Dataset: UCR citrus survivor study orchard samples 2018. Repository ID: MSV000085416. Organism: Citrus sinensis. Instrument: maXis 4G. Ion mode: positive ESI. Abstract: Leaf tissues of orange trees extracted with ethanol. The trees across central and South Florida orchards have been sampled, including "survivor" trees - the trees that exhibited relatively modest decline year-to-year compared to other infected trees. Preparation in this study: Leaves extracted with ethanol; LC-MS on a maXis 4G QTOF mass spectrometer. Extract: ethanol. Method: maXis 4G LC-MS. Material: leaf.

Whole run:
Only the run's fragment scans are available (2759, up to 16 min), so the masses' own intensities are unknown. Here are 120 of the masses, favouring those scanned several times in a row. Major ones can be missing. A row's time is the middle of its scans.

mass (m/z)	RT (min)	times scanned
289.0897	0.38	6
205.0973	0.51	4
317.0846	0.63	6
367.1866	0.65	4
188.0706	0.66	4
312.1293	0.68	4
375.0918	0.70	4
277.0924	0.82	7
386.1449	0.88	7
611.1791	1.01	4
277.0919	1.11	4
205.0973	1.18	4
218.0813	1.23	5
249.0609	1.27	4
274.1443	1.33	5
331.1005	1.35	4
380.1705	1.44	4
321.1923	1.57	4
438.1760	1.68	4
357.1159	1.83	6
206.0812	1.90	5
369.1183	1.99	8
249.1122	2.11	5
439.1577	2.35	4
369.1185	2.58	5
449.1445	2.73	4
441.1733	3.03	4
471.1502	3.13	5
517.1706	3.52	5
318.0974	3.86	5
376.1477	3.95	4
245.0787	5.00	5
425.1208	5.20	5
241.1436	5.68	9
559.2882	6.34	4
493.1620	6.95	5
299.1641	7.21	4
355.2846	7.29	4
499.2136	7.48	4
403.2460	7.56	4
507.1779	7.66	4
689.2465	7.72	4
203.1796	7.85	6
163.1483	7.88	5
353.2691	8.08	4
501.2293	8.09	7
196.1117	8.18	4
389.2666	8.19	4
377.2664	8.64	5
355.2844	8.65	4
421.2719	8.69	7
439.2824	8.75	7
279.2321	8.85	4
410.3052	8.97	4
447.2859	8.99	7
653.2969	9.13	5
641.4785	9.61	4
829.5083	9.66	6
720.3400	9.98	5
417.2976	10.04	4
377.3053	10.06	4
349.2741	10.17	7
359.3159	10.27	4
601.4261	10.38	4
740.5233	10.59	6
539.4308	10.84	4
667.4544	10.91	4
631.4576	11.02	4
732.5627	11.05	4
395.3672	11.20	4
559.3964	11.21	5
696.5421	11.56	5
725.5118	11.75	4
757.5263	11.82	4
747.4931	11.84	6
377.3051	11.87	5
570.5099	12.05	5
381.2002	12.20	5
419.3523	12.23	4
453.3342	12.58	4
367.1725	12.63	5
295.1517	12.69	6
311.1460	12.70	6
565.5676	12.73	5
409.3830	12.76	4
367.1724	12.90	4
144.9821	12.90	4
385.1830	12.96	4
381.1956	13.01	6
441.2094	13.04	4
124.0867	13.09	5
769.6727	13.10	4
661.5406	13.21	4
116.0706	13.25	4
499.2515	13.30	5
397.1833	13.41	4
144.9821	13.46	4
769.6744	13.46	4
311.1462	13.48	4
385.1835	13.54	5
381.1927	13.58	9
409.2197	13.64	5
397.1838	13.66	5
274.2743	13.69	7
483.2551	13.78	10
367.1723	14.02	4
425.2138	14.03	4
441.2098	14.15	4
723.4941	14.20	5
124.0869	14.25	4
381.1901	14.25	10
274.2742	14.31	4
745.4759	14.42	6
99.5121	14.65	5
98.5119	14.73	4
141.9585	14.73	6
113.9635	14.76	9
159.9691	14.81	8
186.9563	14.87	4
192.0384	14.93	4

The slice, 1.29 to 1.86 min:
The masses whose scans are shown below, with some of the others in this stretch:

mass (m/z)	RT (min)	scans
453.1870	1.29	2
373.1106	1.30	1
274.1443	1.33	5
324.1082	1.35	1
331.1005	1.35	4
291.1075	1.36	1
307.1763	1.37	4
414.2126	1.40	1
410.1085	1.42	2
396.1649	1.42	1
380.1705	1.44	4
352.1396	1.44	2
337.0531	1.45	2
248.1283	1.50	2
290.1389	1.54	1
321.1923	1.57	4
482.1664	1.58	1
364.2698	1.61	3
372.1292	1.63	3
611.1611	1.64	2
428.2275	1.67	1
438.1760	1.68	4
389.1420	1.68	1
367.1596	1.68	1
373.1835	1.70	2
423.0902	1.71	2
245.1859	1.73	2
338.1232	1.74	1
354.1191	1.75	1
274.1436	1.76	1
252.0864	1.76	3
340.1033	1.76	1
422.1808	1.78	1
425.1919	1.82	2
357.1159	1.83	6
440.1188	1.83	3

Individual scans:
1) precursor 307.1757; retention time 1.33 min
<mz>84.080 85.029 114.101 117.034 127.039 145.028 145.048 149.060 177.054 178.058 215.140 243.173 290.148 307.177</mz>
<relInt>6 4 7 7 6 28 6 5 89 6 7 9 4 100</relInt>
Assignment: [M+H]+ of C15H22N4O3, probably Feruloyl agmatine, COc1cc(C=CC(=O)NCCCCNC(=N)N)ccc1O.
Peak formulas, by exact mass: m/z 85.029 C4H5O2+; m/z 117.034 C8H5O+; m/z 127.039 C6H7O3+; m/z 145.028 C9H5O2+; m/z 149.060 C9H9O2+; m/z 177.054 C10H9O3+ feruloyl acylium; m/z 307.177 precursor
Chance of each structure for C15H22N4O3 [M+H]+: 73% Feruloyl agmatine, COc1cc(C=CC(=O)NCCCCNC(=N)N)ccc1O; 27% other

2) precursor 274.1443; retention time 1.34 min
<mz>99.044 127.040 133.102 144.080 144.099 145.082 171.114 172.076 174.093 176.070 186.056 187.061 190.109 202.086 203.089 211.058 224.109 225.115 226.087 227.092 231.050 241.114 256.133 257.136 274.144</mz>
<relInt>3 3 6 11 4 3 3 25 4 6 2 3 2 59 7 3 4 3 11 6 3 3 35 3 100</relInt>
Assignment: C16H20NO3+; most likely C16H19NO3 as [M+H]+. No structure assigned.
Peak formulas, by exact mass: m/z 99.044 C5H7O2+; m/z 133.102 C10H13+; m/z 144.080 C10H10N+; m/z 172.076 C11H10NO+; m/z 176.070 C10H10NO2+; m/z 186.056 C11H8NO2+; m/z 202.086 C12H12NO2+; m/z 226.087 C14H12NO2+; m/z 256.133 C16H18NO2+; m/z 274.144 precursor
Chance of each structure: 14% COc1c(CC2OC2(C)C)c(=O)n(C)c2ccccc12 as [M+H]+; 11% Edulinine, COc1c(CC(O)C(C)(C)O)c(=O)n(C)c2ccccc12 as [M+H-H2O]+; 11% Orijanone, COc1c(CC(=O)C(C)C)c(=O)n(C)c2ccccc12 as [M+H]+; 6% COc1c2c(nc3c(C)cccc13)OC(C(C)(C)O)C2 as [M+H]+ (in silico); 58% other

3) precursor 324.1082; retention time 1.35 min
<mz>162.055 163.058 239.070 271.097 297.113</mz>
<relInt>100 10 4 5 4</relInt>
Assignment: C15H18NO7+; most likely C15H17NO7 as [M+H]+. No structure assigned.
Peak formulas, by exact mass: m/z 162.055 C9H8NO2+

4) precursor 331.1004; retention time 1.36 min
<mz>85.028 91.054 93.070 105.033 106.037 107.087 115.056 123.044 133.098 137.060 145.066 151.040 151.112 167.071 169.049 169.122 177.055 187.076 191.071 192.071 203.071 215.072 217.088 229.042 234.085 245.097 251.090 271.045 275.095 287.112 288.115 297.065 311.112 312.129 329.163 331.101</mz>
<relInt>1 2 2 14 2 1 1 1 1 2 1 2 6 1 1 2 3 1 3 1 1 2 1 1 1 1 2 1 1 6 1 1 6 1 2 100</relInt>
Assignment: By mass alone: 169.122 C10H17O2+, 151.112 C10H15O+, 123.044 C7H7O2+, 93.070 C7H9+, 91.054 C7H7+, 85.028 C4H5O2+.

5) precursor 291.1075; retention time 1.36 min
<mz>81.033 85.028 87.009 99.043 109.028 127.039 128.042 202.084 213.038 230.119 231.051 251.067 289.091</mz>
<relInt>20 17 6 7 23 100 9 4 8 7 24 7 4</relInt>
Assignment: Composition C12H19O8+; not identified further.
Peak formulas, by exact mass: m/z 81.033 C5H5O+; m/z 85.028 C4H5O2+; m/z 99.043 C5H7O2+; m/z 109.028 C6H5O2+; m/z 127.039 C6H7O3+

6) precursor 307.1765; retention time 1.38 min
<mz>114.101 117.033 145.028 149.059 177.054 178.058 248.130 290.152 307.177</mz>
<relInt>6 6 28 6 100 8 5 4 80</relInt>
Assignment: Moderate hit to Feruloyl agmatine, COc1cc(C=CC(=O)NCCCCN=C(N)N)ccc1O; C15H22N4O3 as [M+H]+. The formula is firmer than the structure.
Peak formulas, by exact mass: m/z 117.033 C8H5O+; m/z 145.028 C9H5O2+; m/z 149.059 C9H9O2+; m/z 177.054 C10H9O3+; m/z 307.177 precursor

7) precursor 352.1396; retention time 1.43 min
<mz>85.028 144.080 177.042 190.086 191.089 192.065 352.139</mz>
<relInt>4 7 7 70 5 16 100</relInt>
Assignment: C17H22NO7+; most likely C17H21NO7 as [M+H]+. No structure assigned.
Peak formulas, by exact mass: m/z 85.028 C4H5O2+; m/z 144.080 C10H10N+; m/z 177.042 C9H7NO3+•; m/z 190.086 C11H12NO2+; m/z 192.065 C10H10NO3+; m/z 352.139 precursor
Chance of each structure for C17H21NO7 [M+H]+: 9% Cn1c(=O)cc(COC2OC(CO)C(O)C(O)C2O)c2ccccc21 (in silico); 8% Cn1c(COC2OC(CO)C(O)C(O)C2O)cc(=O)c2ccccc21 (in silico); 83% other

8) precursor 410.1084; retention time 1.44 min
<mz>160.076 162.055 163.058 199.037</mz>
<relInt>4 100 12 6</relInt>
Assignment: C18H20NO10+; most likely C18H19NO10 as [M+H]+. No structure assigned.
Peak formulas, by exact mass: m/z 160.076 C10H10NO+; m/z 162.055 C9H8NO2+

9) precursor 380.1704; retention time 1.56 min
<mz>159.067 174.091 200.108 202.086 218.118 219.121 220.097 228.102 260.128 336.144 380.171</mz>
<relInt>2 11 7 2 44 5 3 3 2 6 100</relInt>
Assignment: C19H26NO7+; most likely C19H25NO7 as [M+H]+. No structure assigned.
Peak formulas, by exact mass: m/z 174.091 C11H12NO+; m/z 200.108 C13H14NO+; m/z 202.086 C12H12NO2+; m/z 218.118 C13H16NO2+; m/z 220.097 C12H14NO3+; m/z 228.102 C14H14NO2+; m/z 260.128 C15H18NO3+; m/z 336.144 C17H22NO6+; m/z 380.171 precursor

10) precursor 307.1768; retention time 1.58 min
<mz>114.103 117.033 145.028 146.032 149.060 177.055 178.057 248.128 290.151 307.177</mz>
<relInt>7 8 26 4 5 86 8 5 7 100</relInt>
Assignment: Level 3: C15H22N4O3 | [M+H]+ | Feruloyl agmatine or isomer | COc1cc(C=CC(=O)NCCCCN=C(N)N)ccc1O.
Peak formulas, by exact mass: m/z 114.103 C5H12N3+; m/z 117.033 C8H5O+; m/z 145.028 C9H5O2+; m/z 149.060 C9H9O2+; m/z 177.055 C10H9O3+; m/z 248.128 C14H18NO3+; m/z 290.151 C15H20N3O3+; m/z 307.177 precursor

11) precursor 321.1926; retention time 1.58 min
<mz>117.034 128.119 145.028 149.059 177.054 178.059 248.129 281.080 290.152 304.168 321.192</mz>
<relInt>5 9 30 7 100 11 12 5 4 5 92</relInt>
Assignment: C16H25N4O3+; most likely C16H24N4O3 as [M+H]+. No structure assigned.
Peak formulas, by exact mass: m/z 117.034 C8H5O+; m/z 128.119 C6H14N3+; m/z 145.028 C9H5O2+; m/z 149.059 C9H9O2+; m/z 177.054 C10H9O3+; m/z 248.129 C14H18NO3+; m/z 321.192 precursor
Chance of each structure for C16H24N4O3 [M+H]+: 20% CN=C(N)NCCCCNC(=O)C=Cc1ccc(O)c(OC)c1 (in silico); 80% other

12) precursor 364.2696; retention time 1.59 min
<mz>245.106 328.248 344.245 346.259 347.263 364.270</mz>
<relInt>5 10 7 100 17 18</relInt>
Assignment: C18H38NO6+; most likely C18H37NO6 as [M+H]+. No structure assigned.
Peak formulas, by exact mass: m/z 328.248 C18H34NO4+; m/z 346.259 C18H36NO5+; m/z 364.270 precursor
Chance of each structure for C18H37NO6 [M+H]+: 11% OCCCC(O)CCCCCCCCC(O)C1NC(CO)C(O)C1O; 4% OCCCC(O)C(O)CCCCCCCCC1NC(CO)C(O)C1O; 4% OCCCCC(O)CCCCCCCC(O)C1NC(CO)C(O)C1O (in silico); 81% other

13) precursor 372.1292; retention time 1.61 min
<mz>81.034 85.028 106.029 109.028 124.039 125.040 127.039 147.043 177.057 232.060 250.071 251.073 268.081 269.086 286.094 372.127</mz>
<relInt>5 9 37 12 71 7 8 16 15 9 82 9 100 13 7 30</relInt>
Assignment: C16H22NO9+; most likely C16H21NO9 as [M+H]+. No structure assigned.
Peak formulas, by exact mass: m/z 81.034 C5H5O+; m/z 85.028 C4H5O2+; m/z 106.029 C6H4NO+; m/z 109.028 C6H5O2+; m/z 124.039 C6H6NO2+; m/z 127.039 C6H7O3+; m/z 147.043 C9H7O2+; m/z 177.057 C13H7N+•; m/z 250.071 C12H12NO5+; m/z 268.081 C12H14NO6+; m/z 372.127 precursor
Chance of each structure for C16H21NO9 [M+H]+: 13% CC(C)(OC1OC(COC(=O)c2cccnc2)C(O)C(O)C1O)C(=O)O (in silico); 87% other

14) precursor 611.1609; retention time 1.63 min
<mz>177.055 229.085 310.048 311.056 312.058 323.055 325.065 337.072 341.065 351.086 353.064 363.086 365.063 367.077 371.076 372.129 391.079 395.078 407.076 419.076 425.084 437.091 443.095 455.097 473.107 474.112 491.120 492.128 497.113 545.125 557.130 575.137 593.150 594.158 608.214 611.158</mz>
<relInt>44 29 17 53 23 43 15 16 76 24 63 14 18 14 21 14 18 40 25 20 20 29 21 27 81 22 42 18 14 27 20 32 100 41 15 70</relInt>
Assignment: Composition C27H31O16+; not identified further.
Peak formulas, by exact mass: m/z 177.055 C10H9O3+; m/z 229.085 C14H13O3+; m/z 311.056 C17H11O6+; m/z 323.055 C18H11O6+; m/z 337.072 C19H13O6+; m/z 341.065 C18H13O7+; m/z 351.086 C20H15O6+; m/z 353.064 C19H13O7+; m/z 371.076 C19H15O8+; m/z 473.107 C23H21O11+; m/z 491.120 C23H23O12+; m/z 497.113 C18H25O16+; m/z 557.130 C27H25O13+; m/z 593.150 C27H29O15+; m/z 594.158 C27H30O15+•; m/z 611.158 precursor

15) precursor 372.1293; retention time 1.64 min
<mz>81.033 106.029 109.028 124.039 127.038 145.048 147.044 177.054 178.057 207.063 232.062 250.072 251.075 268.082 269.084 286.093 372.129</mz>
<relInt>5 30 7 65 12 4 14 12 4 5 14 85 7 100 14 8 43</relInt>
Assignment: C16H22NO9+; most likely C16H21NO9 as [M+H]+. No structure assigned.
Peak formulas, by exact mass: m/z 81.033 C5H5O+; m/z 106.029 C6H4NO+; m/z 109.028 C6H5O2+; m/z 124.039 C6H6NO2+; m/z 127.038 C6H7O3+; m/z 147.044 C9H7O2+; m/z 177.054 C10H9O3+; m/z 250.072 C12H12NO5+; m/z 268.082 C12H14NO6+; m/z 286.093 C12H16NO7+; m/z 372.129 precursor
Chance of each structure for C16H21NO9 [M+H]+: 13% CC(C)(OC1OC(COC(=O)c2cccnc2)C(O)C(O)C1O)C(=O)O (in silico); 87% other

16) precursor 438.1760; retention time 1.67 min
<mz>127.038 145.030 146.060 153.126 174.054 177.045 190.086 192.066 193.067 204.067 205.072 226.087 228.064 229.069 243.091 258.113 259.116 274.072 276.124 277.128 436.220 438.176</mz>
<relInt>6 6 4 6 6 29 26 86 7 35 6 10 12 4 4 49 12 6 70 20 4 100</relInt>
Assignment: C21H28NO9+; most likely C21H27NO9 as [M+H]+. No structure assigned.
Peak formulas, by exact mass: m/z 127.038 C6H7O3+; m/z 146.060 C9H8NO+; m/z 153.126 C10H17O+; m/z 174.054 C10H8NO2+; m/z 190.086 C11H12NO2+; m/z 192.066 C10H10NO3+; m/z 226.087 C14H12NO2+; m/z 228.064 C13H10NO3+; m/z 258.113 C15H16NO3+; m/z 274.072 C14H12NO5+; m/z 276.124 C15H18NO4+; m/z 438.176 precursor

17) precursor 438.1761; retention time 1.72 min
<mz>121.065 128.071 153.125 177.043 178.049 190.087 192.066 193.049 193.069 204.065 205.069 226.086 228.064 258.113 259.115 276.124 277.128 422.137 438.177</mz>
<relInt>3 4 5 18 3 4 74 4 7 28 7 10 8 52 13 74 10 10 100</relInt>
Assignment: C21H28NO9+; most likely C21H27NO9 as [M+H]+. No structure assigned.
Peak formulas, by exact mass: m/z 121.065 C8H9O+; m/z 128.071 C6H10NO2+; m/z 178.049 C9H8NO3+; m/z 192.066 C10H10NO3+; m/z 193.049 C10H9O4+; m/z 204.065 C11H10NO3+; m/z 226.086 C14H12NO2+; m/z 258.113 C15H16NO3+; m/z 276.124 C15H18NO4+; m/z 438.177 precursor

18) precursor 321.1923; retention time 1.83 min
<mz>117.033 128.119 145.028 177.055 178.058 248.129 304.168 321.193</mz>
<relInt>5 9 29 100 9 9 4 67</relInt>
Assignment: C16H25N4O3+; most likely C16H24N4O3 as [M+H]+. No structure assigned.
Peak formulas, by exact mass: m/z 117.033 C8H5O+; m/z 128.119 C6H14N3+; m/z 145.028 C9H5O2+; m/z 177.055 C10H9O3+; m/z 248.129 C14H18NO3+; m/z 321.193 precursor
Chance of each structure for C16H24N4O3 [M+H]+: 20% CN=C(N)NCCCCNC(=O)C=Cc1ccc(O)c(OC)c1 (in silico); 80% other

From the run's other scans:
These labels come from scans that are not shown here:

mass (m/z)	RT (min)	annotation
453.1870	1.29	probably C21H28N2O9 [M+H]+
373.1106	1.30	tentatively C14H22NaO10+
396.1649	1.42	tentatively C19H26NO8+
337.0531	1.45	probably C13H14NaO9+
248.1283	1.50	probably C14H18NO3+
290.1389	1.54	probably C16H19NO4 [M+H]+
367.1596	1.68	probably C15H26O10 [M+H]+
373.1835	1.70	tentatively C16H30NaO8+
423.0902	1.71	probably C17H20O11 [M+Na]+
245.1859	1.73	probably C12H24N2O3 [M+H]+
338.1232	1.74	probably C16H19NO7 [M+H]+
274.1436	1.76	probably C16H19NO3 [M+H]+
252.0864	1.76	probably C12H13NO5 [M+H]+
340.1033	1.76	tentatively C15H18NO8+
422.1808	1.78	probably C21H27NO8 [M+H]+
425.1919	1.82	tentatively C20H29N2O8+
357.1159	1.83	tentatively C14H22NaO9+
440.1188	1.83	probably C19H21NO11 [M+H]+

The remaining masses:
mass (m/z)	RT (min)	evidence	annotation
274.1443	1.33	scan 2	probably C16H19NO3 [M+H]+
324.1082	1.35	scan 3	probably C15H17NO7 [M+H]+
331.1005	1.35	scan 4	not assigned
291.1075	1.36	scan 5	C12H19O8+
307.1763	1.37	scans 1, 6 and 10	likely Feruloyl agmatine, C15H22N4O3 [M+H]+
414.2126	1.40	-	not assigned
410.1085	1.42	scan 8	probably C18H19NO10 [M+H]+
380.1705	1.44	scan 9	probably C19H25NO7 [M+H]+
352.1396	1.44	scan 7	probably C17H21NO7 [M+H]+
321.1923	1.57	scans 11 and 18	probably C16H24N4O3 [M+H]+
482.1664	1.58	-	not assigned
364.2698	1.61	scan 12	probably C18H37NO6 [M+H]+
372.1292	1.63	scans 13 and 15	probably C16H21NO9 [M+H]+
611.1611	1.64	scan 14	C27H31O16+
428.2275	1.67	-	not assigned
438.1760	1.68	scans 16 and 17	probably C21H27NO9 [M+H]+
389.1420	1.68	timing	probably [M+Na]+ of the molecule that gives 367.1596 (C15H26O10)
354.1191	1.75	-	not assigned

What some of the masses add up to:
- At 1.68 min, 2 masses probably come from one molecule, C15H26O10: 367.1596 [M+H]+ and 389.1420 [M+Na]+.